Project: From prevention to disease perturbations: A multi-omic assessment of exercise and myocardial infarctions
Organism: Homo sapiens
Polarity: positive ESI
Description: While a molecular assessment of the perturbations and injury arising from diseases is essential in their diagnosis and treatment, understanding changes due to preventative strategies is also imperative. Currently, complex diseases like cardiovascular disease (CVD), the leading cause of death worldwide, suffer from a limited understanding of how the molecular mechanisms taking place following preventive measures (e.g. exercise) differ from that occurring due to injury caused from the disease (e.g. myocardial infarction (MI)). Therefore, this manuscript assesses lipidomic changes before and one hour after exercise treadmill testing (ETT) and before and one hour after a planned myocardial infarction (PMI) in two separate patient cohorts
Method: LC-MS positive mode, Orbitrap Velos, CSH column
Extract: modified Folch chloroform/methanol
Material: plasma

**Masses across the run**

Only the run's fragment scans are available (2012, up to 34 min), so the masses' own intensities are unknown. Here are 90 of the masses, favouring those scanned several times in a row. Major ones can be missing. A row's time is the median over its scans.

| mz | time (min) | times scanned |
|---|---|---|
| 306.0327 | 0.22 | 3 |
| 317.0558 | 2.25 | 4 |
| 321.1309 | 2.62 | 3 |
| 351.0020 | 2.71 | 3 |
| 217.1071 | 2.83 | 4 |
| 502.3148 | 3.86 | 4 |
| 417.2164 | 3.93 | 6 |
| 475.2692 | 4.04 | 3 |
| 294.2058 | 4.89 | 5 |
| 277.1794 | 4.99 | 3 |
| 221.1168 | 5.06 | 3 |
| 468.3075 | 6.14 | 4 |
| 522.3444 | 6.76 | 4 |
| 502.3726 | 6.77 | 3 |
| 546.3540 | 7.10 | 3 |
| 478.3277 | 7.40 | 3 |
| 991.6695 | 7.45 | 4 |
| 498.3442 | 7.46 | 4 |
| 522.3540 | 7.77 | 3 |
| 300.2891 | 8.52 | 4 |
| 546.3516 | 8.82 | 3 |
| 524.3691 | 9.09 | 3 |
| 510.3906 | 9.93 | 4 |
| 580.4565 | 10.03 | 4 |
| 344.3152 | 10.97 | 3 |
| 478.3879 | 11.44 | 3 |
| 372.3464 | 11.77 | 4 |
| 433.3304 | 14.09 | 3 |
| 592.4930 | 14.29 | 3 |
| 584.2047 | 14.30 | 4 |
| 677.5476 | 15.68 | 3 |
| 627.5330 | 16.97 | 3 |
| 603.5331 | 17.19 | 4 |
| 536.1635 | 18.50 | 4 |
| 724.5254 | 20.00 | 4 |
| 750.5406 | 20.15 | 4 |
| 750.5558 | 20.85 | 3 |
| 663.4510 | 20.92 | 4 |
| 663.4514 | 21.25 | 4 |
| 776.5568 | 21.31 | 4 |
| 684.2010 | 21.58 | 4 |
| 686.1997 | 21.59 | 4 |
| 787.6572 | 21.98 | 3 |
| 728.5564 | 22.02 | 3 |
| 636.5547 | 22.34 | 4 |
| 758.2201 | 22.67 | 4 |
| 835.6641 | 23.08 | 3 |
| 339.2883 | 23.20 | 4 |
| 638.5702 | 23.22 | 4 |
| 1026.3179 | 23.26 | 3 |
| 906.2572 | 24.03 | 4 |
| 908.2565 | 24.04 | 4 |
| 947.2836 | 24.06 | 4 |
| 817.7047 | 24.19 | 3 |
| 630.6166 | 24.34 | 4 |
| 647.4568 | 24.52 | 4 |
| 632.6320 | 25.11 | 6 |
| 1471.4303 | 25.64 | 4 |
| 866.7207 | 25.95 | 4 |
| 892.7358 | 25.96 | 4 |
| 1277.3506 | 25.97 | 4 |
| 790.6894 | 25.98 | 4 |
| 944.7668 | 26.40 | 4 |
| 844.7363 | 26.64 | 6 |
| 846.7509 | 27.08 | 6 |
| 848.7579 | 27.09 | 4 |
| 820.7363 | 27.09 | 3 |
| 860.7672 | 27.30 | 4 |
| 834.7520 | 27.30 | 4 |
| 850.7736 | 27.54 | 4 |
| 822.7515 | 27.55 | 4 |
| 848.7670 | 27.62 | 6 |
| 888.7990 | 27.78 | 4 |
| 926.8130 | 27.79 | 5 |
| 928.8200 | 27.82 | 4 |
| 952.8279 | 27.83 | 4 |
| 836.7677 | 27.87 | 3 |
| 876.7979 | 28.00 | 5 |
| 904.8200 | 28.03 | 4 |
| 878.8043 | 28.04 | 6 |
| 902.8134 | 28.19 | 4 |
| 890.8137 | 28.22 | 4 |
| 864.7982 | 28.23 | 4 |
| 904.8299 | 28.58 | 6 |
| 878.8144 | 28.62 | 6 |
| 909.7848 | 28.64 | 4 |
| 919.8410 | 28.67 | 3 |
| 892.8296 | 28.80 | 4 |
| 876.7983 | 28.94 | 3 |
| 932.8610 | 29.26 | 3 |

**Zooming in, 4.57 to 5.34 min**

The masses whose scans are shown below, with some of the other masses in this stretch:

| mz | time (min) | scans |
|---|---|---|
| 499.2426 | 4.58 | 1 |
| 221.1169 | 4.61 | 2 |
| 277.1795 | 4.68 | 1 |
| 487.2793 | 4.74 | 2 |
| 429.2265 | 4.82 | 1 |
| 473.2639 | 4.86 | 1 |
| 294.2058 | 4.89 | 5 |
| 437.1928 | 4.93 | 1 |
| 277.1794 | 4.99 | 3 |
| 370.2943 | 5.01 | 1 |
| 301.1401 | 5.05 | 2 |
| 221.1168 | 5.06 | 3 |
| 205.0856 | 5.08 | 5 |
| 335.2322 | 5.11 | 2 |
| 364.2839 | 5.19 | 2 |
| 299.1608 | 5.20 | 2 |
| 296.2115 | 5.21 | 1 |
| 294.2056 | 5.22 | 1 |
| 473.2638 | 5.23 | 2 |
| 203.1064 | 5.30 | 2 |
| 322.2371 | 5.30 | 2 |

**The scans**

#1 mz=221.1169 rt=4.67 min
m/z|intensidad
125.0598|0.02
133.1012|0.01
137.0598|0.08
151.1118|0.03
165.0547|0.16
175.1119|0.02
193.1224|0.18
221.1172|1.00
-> Composition C13H17O3+; not identified further.
Peak formulas, by exact mass:
- 125.0598: C7H9O2+ (loss of C6H8O)
- 133.1012: C10H13+ (loss of C3H4O3)
- 137.0598: C8H9O2+ (loss of C5H8O)
- 151.1118: C10H15O+ (loss of C3H2O2)
- 165.0547: C9H9O3+ (loss of C4H8)
- 175.1119: C12H15O+ (loss of CH2O2)
- 193.1224: C12H17O2+ (loss of CO)
- 221.1172: C13H17O3+ precursor

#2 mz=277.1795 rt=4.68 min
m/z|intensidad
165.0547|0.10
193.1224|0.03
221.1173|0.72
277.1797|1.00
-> Composition C17H25O3+; not identified further.
Peak formulas, by exact mass:
- 165.0547: C9H9O3+ (loss of C8H16)
- 193.1224: C12H17O2+ (loss of C5H8O)
- 221.1173: C13H17O3+ (loss of C4H8)
- 277.1797: C17H25O3+ precursor

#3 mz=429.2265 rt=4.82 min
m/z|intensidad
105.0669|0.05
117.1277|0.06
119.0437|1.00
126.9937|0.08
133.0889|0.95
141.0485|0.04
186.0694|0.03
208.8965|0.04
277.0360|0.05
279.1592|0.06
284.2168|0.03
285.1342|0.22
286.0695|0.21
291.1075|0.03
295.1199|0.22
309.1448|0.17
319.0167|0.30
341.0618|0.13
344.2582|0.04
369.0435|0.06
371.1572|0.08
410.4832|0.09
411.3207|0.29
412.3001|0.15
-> Composition C25H33O6+; not identified further. This scan alone may not settle the call. Some main peaks are unassigned, so the spectrum may be mixed.

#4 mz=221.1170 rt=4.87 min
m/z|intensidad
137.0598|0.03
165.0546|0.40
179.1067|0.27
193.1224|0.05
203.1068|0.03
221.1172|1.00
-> Composition C13H17O3+; not identified further.
Peak formulas, by exact mass:
- 137.0598: C8H9O2+ (loss of C5H8O)
- 165.0546: C9H9O3+ (loss of C4H8)
- 179.1067: C11H15O2+ (loss of C2H2O)
- 193.1224: C12H17O2+ (loss of CO)
- 203.1068: C13H15O2+ (loss of H2O)
- 221.1172: C13H17O3+ precursor

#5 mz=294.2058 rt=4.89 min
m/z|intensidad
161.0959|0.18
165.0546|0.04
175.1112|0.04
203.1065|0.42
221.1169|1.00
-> Composition C17H28NO3+; not identified further. Class: Benzene and substituted derivatives.
Peak formulas, by exact mass:
- 161.0959: C11H13O+ (loss of C6H15NO2)
- 165.0546: C9H9O3+ (loss of C8H19N)
- 221.1169: C13H17O3+ (loss of C4H11N)

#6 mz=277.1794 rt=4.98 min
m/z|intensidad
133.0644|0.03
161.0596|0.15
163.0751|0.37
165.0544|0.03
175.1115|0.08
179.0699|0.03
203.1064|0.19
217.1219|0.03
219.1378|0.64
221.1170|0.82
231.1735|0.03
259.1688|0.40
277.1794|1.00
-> Composition C17H25O3+; not identified further.
Peak formulas, by exact mass:
- 161.0596: C10H9O2+ (loss of C7H16O)
- 163.0751: C10H11O2+ (loss of C7H14O)
- 175.1115: C12H15O+ (loss of C5H10O2)
- 179.0699: C10H11O3+ (loss of C7H14)
- 203.1064: C13H15O2+ (loss of C4H10O)
- 219.1378: C14H19O2+ (loss of C3H6O)
- 221.1170: C13H17O3+ (loss of C4H8)
- 231.1735: C16H23O+ (loss of CH2O2)
- 259.1688: C17H23O2+ (loss of H2O)
- 277.1794: C17H25O3+ precursor

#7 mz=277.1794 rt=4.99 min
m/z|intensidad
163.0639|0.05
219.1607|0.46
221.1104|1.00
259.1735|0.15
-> Ion formula probably C17H25O3+. Another ion of the same compound would help confirm this. Some main peaks are unassigned, so the spectrum may be mixed.

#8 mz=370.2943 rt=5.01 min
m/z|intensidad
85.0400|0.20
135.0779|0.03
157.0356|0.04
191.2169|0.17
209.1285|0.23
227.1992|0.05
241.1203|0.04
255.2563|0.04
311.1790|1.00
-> Ion formula probably C21H40NO4+. Some main peaks are unassigned, so the spectrum may be mixed.

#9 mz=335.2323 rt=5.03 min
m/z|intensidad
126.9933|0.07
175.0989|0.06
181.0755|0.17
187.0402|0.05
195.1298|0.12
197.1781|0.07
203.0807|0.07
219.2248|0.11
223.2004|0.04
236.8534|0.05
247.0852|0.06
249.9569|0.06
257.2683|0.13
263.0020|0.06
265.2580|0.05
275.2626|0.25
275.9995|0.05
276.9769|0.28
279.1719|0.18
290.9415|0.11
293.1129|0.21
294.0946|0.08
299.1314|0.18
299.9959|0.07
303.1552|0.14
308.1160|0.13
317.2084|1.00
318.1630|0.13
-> Ion formula probably C19H31N2O3+. This scan alone may not settle the call. Some main peaks are unassigned, so the spectrum may be mixed.

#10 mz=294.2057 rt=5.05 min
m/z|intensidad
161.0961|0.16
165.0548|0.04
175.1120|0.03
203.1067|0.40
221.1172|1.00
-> Composition C17H28NO3+; not identified further. Class: Benzene and substituted derivatives.
Peak formulas, by exact mass:
- 161.0961: C11H13O+ (loss of C6H15NO2)
- 221.1172: C13H17O3+ (loss of C4H11N)

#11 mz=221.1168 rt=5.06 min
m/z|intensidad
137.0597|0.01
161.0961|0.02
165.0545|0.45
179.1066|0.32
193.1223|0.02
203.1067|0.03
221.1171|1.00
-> Composition C13H17O3+; not identified further.
Peak formulas, by exact mass:
- 165.0545: C9H9O3+ (loss of C4H8)
- 179.1066: C11H15O2+ (loss of C2H2O)
- 193.1223: C12H17O2+ (loss of CO)
- 203.1067: C13H15O2+ (loss of H2O)
- 221.1171: C13H17O3+ precursor

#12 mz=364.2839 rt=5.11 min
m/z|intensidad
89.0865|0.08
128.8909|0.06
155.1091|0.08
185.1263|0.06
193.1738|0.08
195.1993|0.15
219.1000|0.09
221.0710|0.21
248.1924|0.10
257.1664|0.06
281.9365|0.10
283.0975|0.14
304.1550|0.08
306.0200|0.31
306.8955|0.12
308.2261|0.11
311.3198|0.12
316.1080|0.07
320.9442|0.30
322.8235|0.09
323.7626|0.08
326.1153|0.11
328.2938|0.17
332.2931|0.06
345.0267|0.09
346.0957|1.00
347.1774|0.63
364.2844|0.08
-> Ion formula probably C22H38NO3+. Some main peaks are unassigned, so the spectrum may be mixed.

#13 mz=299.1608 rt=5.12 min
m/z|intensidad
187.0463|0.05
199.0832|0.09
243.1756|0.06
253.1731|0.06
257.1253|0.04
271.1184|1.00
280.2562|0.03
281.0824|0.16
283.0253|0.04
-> Composition C17H24NaO3+; not identified further. Another ion of the same compound would help confirm this. Some main peaks are unassigned, so the spectrum may be mixed.

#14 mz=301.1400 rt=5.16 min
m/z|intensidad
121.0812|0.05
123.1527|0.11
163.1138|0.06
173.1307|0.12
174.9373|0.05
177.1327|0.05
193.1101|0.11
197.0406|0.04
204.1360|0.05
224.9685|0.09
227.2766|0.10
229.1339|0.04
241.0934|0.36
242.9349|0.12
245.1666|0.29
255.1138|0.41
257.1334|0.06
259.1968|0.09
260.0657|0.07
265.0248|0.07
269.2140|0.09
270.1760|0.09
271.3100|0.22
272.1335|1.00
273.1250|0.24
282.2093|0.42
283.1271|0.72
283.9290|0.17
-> Ion formula probably C16H22NaO4+. Another ion of the same compound would help confirm this.

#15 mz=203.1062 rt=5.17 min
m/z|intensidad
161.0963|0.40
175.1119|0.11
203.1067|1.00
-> Composition C13H15O2+; not identified further.
Peak formulas, by exact mass:
- 161.0963: C11H13O+ (loss of C2H2O)
- 175.1119: C12H15O+ (loss of CO)
- 203.1067: C13H15O2+ precursor

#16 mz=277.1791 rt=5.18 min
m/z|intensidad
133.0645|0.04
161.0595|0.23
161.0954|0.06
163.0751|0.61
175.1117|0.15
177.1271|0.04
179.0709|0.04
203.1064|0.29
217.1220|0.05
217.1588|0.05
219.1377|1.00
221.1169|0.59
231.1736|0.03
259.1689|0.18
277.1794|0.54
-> Composition C17H25O3+; not identified further.
Peak formulas, by exact mass:
- 161.0595: C10H9O2+ (loss of C7H16O)
- 161.0954: C11H13O+ (loss of C6H12O2)
- 163.0751: C10H11O2+ (loss of C7H14O)
- 175.1117: C12H15O+ (loss of C5H10O2)
- 177.1271: C12H17O+ (loss of C5H8O2)
- 203.1064: C13H15O2+ (loss of C4H10O)
- 217.1220: C14H17O2+ (loss of C3H8O)
- 217.1588: C15H21O+ (loss of C2H4O2)
- 219.1377: C14H19O2+ (loss of C3H6O)
- 221.1169: C13H17O3+ (loss of C4H8)
- 259.1689: C17H23O2+ (loss of H2O)
- 277.1794: C17H25O3+ precursor

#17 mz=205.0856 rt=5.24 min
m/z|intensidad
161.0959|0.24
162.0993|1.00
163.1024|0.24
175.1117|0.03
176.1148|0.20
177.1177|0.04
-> Ion formula probably C12H13O3+. This scan alone may not settle the call.

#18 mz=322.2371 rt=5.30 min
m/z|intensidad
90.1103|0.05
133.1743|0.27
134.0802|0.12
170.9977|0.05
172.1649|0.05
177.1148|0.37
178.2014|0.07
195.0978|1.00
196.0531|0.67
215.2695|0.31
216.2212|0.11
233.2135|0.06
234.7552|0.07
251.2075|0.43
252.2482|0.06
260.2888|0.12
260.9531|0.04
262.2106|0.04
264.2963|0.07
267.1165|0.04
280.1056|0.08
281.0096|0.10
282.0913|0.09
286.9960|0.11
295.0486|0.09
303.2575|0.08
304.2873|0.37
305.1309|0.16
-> Ion formula probably C19H32NO3+. Some main peaks are unassigned, so the spectrum may be mixed.

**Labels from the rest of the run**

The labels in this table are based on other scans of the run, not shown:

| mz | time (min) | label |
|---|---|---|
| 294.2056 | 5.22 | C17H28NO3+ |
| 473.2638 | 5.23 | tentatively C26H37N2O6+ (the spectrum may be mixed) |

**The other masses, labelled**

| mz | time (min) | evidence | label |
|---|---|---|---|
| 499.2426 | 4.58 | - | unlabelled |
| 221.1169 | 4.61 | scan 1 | C13H17O3+ |
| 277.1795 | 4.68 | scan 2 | C17H25O3+ |
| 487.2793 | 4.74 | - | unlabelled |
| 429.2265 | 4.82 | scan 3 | probably C25H33O6+ (the spectrum may be mixed) |
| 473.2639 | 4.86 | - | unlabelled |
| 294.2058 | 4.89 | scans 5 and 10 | C17H28NO3+ |
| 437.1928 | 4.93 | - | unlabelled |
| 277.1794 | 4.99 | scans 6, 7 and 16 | C17H25O3+ |
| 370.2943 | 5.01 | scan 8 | tentatively C21H40NO4+ (the spectrum may be mixed) |
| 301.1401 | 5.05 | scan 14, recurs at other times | tentatively C16H22NaO4+ (perhaps background, or a peak's tail) |
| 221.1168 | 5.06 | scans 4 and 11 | C13H17O3+ |
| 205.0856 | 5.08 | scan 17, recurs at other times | tentatively C12H13O3+ (perhaps background, or a peak's tail) |
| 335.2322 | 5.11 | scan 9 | tentatively C19H31N2O3+ (the spectrum may be mixed) |
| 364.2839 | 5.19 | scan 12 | tentatively C22H38NO3+ (the spectrum may be mixed) |
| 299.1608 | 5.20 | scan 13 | probably C17H24NaO3+ (the spectrum may be mixed) |
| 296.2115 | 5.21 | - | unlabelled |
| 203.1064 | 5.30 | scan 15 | C13H15O2+ |
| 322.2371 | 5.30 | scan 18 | tentatively C19H32NO3+ (the spectrum may be mixed) |